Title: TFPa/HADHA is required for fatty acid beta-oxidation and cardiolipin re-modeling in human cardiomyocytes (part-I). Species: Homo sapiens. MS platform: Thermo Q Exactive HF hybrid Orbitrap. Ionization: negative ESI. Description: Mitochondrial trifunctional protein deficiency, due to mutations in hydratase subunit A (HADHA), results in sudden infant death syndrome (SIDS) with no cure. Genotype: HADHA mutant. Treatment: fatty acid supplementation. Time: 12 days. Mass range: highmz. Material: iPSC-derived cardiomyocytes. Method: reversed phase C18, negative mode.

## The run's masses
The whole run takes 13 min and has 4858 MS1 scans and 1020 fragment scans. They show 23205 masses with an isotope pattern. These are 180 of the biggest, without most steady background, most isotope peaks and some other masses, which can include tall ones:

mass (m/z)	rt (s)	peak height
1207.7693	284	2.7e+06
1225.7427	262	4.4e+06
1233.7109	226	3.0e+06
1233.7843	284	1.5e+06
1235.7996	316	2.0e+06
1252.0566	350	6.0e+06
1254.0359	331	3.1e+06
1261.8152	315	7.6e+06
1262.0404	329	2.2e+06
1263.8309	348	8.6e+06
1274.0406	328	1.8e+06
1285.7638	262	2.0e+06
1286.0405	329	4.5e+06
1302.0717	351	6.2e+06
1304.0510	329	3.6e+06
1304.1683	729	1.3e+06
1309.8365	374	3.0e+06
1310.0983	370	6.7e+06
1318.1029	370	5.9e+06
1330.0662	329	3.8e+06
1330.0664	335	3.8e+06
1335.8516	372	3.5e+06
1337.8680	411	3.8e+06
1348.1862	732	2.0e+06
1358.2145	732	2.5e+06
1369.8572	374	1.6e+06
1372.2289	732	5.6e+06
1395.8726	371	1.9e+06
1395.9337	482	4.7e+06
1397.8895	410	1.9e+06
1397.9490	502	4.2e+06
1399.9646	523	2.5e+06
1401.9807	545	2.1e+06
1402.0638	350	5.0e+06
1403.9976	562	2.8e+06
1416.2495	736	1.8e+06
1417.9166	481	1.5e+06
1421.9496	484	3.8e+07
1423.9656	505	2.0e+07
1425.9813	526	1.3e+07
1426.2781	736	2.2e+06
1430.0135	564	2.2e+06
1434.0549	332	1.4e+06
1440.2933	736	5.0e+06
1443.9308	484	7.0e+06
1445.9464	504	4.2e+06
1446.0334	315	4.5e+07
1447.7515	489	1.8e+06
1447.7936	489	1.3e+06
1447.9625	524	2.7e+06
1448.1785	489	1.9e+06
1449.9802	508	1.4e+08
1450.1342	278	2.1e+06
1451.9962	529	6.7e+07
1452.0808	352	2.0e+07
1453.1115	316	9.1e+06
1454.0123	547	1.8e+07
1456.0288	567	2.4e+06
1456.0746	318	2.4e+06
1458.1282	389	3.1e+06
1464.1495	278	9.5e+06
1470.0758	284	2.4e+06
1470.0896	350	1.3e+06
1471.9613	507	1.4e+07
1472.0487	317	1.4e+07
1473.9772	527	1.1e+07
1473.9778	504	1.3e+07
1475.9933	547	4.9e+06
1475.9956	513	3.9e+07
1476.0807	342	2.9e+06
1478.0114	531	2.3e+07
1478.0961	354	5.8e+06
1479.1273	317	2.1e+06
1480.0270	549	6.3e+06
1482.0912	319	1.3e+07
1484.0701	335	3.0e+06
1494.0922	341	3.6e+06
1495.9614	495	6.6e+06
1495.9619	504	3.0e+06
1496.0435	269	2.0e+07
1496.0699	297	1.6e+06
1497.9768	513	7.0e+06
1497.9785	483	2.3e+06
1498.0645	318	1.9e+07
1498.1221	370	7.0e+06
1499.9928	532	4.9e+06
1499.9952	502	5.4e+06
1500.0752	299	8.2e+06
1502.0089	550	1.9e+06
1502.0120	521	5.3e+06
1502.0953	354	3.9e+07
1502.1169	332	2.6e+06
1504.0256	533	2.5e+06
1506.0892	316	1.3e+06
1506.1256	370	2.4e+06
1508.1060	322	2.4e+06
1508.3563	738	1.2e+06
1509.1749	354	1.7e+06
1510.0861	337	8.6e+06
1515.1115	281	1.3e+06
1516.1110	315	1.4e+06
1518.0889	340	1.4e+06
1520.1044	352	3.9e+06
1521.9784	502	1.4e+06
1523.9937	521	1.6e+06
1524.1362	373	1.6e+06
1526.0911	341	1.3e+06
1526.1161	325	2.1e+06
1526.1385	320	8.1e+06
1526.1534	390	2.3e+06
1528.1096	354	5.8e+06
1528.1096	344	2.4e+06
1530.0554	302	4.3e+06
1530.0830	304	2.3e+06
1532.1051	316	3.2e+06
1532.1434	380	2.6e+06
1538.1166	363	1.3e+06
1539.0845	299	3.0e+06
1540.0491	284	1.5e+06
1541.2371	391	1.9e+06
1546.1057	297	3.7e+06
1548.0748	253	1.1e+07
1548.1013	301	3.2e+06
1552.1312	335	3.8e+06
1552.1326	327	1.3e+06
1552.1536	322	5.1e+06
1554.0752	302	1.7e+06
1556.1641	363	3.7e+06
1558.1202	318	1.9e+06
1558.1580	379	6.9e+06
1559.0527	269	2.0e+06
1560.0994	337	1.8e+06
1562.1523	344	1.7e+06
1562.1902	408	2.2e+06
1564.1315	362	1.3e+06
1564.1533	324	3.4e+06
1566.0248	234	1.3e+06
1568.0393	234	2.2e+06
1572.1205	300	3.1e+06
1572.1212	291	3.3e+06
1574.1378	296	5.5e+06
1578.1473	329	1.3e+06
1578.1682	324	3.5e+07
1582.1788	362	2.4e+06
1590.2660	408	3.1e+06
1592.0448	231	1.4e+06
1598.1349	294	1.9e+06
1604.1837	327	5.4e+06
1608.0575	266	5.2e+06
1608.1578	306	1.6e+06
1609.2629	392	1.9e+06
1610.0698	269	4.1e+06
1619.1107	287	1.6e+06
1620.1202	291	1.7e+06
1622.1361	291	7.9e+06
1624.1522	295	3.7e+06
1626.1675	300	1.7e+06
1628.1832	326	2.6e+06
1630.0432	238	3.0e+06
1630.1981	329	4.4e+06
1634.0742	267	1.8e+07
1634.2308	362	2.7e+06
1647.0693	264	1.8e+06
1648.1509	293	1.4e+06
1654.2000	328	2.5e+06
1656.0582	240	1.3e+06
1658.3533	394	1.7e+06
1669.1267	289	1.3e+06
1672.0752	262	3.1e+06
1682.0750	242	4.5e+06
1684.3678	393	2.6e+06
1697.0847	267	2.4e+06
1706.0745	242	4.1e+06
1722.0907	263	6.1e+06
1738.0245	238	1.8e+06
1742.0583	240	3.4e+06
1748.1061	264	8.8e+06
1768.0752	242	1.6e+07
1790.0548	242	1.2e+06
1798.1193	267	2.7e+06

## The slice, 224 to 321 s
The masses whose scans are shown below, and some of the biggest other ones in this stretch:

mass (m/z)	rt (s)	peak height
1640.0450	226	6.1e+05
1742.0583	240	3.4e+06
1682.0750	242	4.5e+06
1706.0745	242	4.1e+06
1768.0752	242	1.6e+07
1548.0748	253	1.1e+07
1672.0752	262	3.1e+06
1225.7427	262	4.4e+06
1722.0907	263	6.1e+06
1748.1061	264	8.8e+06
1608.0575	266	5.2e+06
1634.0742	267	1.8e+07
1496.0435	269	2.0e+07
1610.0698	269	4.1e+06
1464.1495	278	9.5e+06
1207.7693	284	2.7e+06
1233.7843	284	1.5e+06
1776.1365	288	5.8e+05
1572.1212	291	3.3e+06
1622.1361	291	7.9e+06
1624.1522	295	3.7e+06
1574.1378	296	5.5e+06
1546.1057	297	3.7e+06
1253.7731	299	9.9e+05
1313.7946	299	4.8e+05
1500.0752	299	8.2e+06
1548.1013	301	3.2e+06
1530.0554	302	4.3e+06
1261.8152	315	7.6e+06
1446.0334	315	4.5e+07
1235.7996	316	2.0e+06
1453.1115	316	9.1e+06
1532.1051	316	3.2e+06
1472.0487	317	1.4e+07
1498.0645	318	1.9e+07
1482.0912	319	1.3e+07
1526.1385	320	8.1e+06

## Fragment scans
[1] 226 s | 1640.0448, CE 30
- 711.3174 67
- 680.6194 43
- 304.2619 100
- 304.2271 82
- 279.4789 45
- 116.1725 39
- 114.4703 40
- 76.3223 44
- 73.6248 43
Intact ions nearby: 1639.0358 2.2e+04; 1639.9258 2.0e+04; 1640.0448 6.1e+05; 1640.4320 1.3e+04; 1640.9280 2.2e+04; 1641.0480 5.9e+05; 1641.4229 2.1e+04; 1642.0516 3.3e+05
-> Best ion formula, uncertain: C92H153O20P2-. This ion alone may not settle the call. Some main peaks are unassigned, so the spectrum may be mixed.

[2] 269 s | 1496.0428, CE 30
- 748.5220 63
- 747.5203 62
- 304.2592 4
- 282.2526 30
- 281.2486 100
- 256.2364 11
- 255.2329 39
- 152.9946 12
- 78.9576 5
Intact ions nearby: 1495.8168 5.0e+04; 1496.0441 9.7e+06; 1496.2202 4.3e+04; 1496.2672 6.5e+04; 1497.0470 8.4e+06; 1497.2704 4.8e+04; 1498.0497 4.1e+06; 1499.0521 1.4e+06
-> The ion is C80H153O20P2-. This ion alone may not settle the call. Some main peaks are unassigned, so the spectrum may be mixed.

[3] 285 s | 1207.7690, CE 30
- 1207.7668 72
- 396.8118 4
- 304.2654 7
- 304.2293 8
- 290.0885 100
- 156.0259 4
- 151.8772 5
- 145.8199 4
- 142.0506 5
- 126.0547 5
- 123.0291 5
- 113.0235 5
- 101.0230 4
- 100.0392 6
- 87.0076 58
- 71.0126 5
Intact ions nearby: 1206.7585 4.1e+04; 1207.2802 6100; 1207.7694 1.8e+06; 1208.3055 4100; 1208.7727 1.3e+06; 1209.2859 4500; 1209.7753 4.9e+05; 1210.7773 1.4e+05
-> Best ion formula, uncertain: C61H111N2O21-. Likely class: Sphingolipids.
Peaks: 113.0235 C5H5O3-; 123.0291 C3H7O5-; 142.0506 C6H8NO3-; 290.0885 C11H16NO8-; 304.2293 C19H30NO2-; 304.2654 C20H34NO-; 1207.7668 precursor

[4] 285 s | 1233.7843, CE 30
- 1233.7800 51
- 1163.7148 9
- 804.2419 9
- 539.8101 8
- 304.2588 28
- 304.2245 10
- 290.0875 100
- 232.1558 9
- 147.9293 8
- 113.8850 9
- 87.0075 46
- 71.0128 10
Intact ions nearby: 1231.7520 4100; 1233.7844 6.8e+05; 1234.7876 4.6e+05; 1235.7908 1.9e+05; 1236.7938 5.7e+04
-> [M-H]- of C63H114N2O21; a weak lead is GM3 d20:1/20:1, CCCCCCCCC=CCCCCCCCCCC(=O)NC(COC1OC(CO)C(OC2OC(CO)C(O)C(OC3(C(=O)O)CC(O)C(NC(C)=O)C(C(O)C(O)CO)O3)C2O)C(O)C1O)C(O)C=CCCCCCCCCCCCCCCC or something close to it. Likely class: Sphingolipids. A better scan would help confirm this.
Peaks: 71.0128 C3H3O2-; 232.1558 C11H22NO4-; 290.0875 C11H16NO8-; 1233.7800 precursor
Ranked candidates for C63H114N2O21 [M-H]-: 0.10 GM3 d20:1/20:1, CCCCCCCCC=CCCCCCCCCCC(=O)NC(COC1OC(CO)C(OC2OC(CO)C(O)C(OC3(C(=O)O)CC(O)C(NC(C)=O)C(C(O)C(O)CO)O3)C2O)C(O)C1O)C(O)C=CCCCCCCCCCCCCCCC; 0.09 GM3 d18:1/22:1, CCCCCCCCC=CCCCCCCCCCCCC(=O)NC(COC1OC(CO)C(OC2OC(CO)C(O)C(OC3(C(=O)O)CC(O)C(NC(C)=O)C(C(O)C(O)CO)O3)C2O)C(O)C1O)C(O)C=CCCCCCCCCCCCCC; 0.81 other

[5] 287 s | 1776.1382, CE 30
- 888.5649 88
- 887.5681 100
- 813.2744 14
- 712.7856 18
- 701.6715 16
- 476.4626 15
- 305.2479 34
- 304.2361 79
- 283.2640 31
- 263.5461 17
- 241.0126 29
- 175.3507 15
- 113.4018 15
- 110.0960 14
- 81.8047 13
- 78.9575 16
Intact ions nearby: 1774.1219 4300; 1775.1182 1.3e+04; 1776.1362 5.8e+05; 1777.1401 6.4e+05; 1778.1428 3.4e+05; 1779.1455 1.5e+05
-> Best ion formula, uncertain: C94H169O26P2-. Some main peaks are unassigned, so the spectrum may be mixed.

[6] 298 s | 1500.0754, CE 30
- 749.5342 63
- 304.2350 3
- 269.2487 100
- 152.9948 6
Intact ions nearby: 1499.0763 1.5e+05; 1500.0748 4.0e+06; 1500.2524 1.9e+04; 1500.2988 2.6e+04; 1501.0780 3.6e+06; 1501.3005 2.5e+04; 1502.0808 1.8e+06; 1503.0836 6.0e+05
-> The ion is C80H157O20P2-. Likely class: Glycerophospholipids. This ion alone may not settle the call.
Peaks: 269.2487 C17H33O2-

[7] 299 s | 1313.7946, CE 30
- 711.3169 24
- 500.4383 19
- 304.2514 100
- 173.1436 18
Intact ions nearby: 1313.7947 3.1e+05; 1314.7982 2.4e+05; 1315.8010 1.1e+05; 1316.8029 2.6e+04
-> Likely formula C62H114N2O23 ([M+CH3COO]-, ion C64H117N2O25-). This ion alone may not settle the call.
Peaks: 304.2514 C19H32N2O-•; 500.4383 C37H56-•

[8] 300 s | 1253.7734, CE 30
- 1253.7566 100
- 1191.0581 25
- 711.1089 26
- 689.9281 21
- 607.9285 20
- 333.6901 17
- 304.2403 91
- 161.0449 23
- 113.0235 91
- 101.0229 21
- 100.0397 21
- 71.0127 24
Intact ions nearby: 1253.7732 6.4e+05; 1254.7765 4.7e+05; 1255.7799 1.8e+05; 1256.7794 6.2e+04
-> Appears at about the same time as scan 7, and together they fit one molecule, C62H114N2O23, as [M+CH3COO]- there and [M-H]- here. That would make the ion C62H113N2O23-.
Peaks: 100.0397 C4H6NO2-; 113.0235 C5H5O3-; 161.0449 C6H9O5-; 304.2403 C20H32O2-•
Ranked candidates for C62H114N2O23 [M-H]-: 0.22 GA1 d18:1/18:0, CCCCCCCCCCCCCC=CC(O)C(COC1OC(CO)C(OC2OC(CO)C(OC3OC(CO)C(O)C(OC4OC(CO)C(O)C(O)C4O)C3NC(C)=O)C(O)C2O)C(O)C1O)NC(=O)CCCCCCCCCCCCCCCCC; 0.06 Gb4Cer d18:1/18:0, CCCCCCCCCCCCCC=CC(O)C(COC1OC(CO)C(OC2OC(CO)C(OC3OC(CO)C(O)C(OC4OC(CO)C(O)C(O)C4NC(C)=O)C3O)C(O)C2O)C(O)C1O)NC(=O)CCCCCCCCCCCCCCCCC; 0.04 iGb4Cer d18:0/18:1, CCCCCCCCC=CCCCCCCCC(=O)NC(COC1OC(CO)C(OC2OC(CO)C(O)C(OC3OC(CO)C(O)C(OC4OC(CO)C(O)C(O)C4NC(C)=O)C3O)C2O)C(O)C1O)C(O)CCCCCCCCCCCCCCC; 0.04 iGb4Cer d18:1/18:0, CCCCCCCCCCCCCC=CC(O)C(COC1OC(CO)C(OC2OC(CO)C(O)C(OC3OC(CO)C(O)C(OC4OC(CO)C(O)C(O)C4NC(C)=O)C3O)C2O)C(O)C1O)NC(=O)CCCCCCCCCCCCCCCCC; 0.03 Gb4Cer d18:0/18:1, CCCCCCCCC=CCCCCCCCC(=O)NC(COC1OC(CO)C(OC2OC(CO)C(OC3OC(CO)C(O)C(OC4OC(CO)C(O)C(O)C4NC(C)=O)C3O)C(O)C2O)C(O)C1O)C(O)CCCCCCCCCCCCCCC; 0.61 other

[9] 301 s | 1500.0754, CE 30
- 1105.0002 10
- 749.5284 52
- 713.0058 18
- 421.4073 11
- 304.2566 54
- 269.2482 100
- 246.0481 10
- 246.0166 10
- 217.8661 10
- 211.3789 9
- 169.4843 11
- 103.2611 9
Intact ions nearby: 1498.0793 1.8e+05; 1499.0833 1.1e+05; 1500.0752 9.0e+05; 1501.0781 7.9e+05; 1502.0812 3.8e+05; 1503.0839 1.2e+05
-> The ion is C80H157O20P2-. This ion alone may not settle the call.

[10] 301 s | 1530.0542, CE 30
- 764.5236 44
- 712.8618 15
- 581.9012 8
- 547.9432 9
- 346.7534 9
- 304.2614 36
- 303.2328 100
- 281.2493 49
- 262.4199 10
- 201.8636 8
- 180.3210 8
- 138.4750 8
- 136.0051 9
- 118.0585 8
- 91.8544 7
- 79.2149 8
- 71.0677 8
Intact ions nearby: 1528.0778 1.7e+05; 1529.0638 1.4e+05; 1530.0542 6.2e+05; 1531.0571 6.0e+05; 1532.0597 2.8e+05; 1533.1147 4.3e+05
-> The ion is C86H151N2O16P2-. Likely class: Glycerophospholipids. This ion alone may not settle the call.
Peaks: 281.2493 C18H33O2-; 303.2328 C20H31O2-

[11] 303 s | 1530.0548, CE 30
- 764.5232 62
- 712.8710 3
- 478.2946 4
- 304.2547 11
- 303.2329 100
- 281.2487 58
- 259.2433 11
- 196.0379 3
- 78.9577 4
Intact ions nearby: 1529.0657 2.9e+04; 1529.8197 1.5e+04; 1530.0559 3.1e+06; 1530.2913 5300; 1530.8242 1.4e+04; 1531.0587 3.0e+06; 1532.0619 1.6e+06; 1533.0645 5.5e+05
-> The ion is C86H151N2O16P2-. Likely class: Glycerophospholipids. This ion alone may not settle the call.
Peaks: 259.2433 C19H31-; 281.2487 C18H33O2-; 303.2329 C20H31O2-

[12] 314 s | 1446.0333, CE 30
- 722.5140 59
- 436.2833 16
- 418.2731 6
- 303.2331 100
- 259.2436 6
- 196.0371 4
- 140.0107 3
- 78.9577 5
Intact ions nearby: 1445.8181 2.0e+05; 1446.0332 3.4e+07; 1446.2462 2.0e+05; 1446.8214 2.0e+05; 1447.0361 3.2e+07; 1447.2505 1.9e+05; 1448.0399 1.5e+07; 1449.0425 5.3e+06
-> Best ion formula, uncertain: C82H147N2O14P2-. This ion alone may not settle the call.
Peaks: 196.0371 C5H11NO5P-; 259.2436 C19H31-; 303.2331 C20H31O2-; 436.2833 C21H43NO6P-

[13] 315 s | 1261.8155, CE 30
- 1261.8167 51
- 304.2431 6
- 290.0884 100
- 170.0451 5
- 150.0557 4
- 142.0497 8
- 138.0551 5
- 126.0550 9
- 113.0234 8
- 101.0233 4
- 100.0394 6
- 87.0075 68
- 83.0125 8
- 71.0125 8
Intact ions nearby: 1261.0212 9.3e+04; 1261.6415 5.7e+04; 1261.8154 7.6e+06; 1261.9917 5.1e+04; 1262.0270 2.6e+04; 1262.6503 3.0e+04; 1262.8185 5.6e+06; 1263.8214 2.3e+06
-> Likely formula C65H118N2O21 ([M-H]-, ion C65H117N2O21-). Likely class: Sphingolipids. A better scan would help confirm this.
Peaks: 100.0394 C4H6NO2-; 113.0234 C5H5O3-; 138.0551 C7H8NO2-; 150.0557 C8H8NO2-; 170.0451 C7H8NO4-; 290.0884 C11H16NO8-; 1261.8167 precursor
Ranked candidates for C65H118N2O21 [M-H]-: 0.17 GM3 d18:1/24:1, CCCCCCCCC=CCCCCCCCCCCCCCC(=O)NC(COC1OC(CO)C(OC2OC(CO)C(O)C(OC3(C(=O)O)CC(O)C(NC(C)=O)C(C(O)C(O)CO)O3)C2O)C(O)C1O)C(O)C=CCCCCCCCCCCCCC; 0.08 GM3 d20:1/22:1, CCCCCCCCC=CCCCCCCCCCCCC(=O)NC(COC1OC(CO)C(OC2OC(CO)C(O)C(OC3(C(=O)O)CC(O)C(NC(C)=O)C(C(O)C(O)CO)O3)C2O)C(O)C1O)C(O)C=CCCCCCCCCCCCCCCC; 0.03 CCCCCCC=CCCCCCCCCCC(=O)NC(COC1OC(CO)C(OC2OC(CO)C(O)C(OC3(C(=O)O)CC(O)C(NC(C)=O)C(C(O)C(O)CO)O3)C2O)C(O)C1O)C(O)C=CCCCCCCCCCCCCCCCCCCC; 0.72 other

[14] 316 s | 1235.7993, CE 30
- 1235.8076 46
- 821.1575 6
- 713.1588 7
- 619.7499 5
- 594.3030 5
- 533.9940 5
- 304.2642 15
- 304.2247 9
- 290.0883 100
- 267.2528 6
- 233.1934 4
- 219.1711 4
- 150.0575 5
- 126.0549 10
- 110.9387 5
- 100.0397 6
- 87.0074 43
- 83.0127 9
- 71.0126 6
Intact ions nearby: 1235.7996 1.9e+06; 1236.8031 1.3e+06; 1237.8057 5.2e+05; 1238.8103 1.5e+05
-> Best ion formula, uncertain: C63H115N2O21-. Likely class: Sphingolipids.
Peaks: 100.0397 C4H6NO2-; 219.1711 C10H23N2O3-; 290.0883 C11H16NO8-; 304.2642 C20H34NO-; 1235.8076 precursor

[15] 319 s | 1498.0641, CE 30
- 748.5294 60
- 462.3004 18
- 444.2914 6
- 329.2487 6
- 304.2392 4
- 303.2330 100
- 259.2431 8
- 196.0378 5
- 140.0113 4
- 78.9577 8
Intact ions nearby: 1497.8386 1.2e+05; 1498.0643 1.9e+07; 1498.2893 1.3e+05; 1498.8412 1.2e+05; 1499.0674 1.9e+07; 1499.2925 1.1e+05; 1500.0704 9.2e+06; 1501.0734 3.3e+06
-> Best ion formula, uncertain: C86H151N2O14P2-. Likely class: Glycerophospholipids. This ion alone may not settle the call.
Peaks: 196.0378 C5H11NO5P-; 259.2431 C19H31-; 303.2330 C20H31O2-; 444.2914 C30H38NO2-

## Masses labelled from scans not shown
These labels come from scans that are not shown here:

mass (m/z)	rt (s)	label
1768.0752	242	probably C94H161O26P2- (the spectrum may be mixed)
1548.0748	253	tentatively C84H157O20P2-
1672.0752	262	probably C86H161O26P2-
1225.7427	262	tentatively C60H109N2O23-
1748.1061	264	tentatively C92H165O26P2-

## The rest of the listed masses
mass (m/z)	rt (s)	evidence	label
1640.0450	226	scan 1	tentatively C92H153O20P2- (the spectrum may be mixed)
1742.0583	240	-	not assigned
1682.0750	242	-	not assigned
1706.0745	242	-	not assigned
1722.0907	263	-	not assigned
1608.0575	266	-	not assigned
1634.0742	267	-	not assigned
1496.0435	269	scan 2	probably C80H153O20P2- (the spectrum may be mixed)
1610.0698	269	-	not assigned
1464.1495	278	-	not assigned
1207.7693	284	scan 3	tentatively C61H111N2O21-
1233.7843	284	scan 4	tentatively GM3 d20:1/20:1 or an isomer, C63H114N2O21 [M-H]-
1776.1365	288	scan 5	tentatively C94H169O26P2- (the spectrum may be mixed)
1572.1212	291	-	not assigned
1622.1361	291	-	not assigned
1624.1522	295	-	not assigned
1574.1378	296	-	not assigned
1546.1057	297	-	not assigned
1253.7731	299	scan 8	probably C62H114N2O23 [M-H]-
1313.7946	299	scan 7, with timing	probably [M+CH3COO]- of the molecule that gives 1253.7731 (C62H114N2O23)
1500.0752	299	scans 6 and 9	probably C80H157O20P2-
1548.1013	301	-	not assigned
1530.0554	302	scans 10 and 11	probably C86H151N2O16P2-
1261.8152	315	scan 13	probably C65H118N2O21 [M-H]-
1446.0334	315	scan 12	tentatively C82H147N2O14P2-
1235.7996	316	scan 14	tentatively C63H115N2O21-
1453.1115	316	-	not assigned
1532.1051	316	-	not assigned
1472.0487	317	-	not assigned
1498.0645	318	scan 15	tentatively C86H151N2O14P2-
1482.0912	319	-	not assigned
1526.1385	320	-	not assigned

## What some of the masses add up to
- At 299 s, 2 masses probably come from one molecule, C62H114N2O23: 1253.7731 [M-H]- and 1313.7946 [M+CH3COO]-.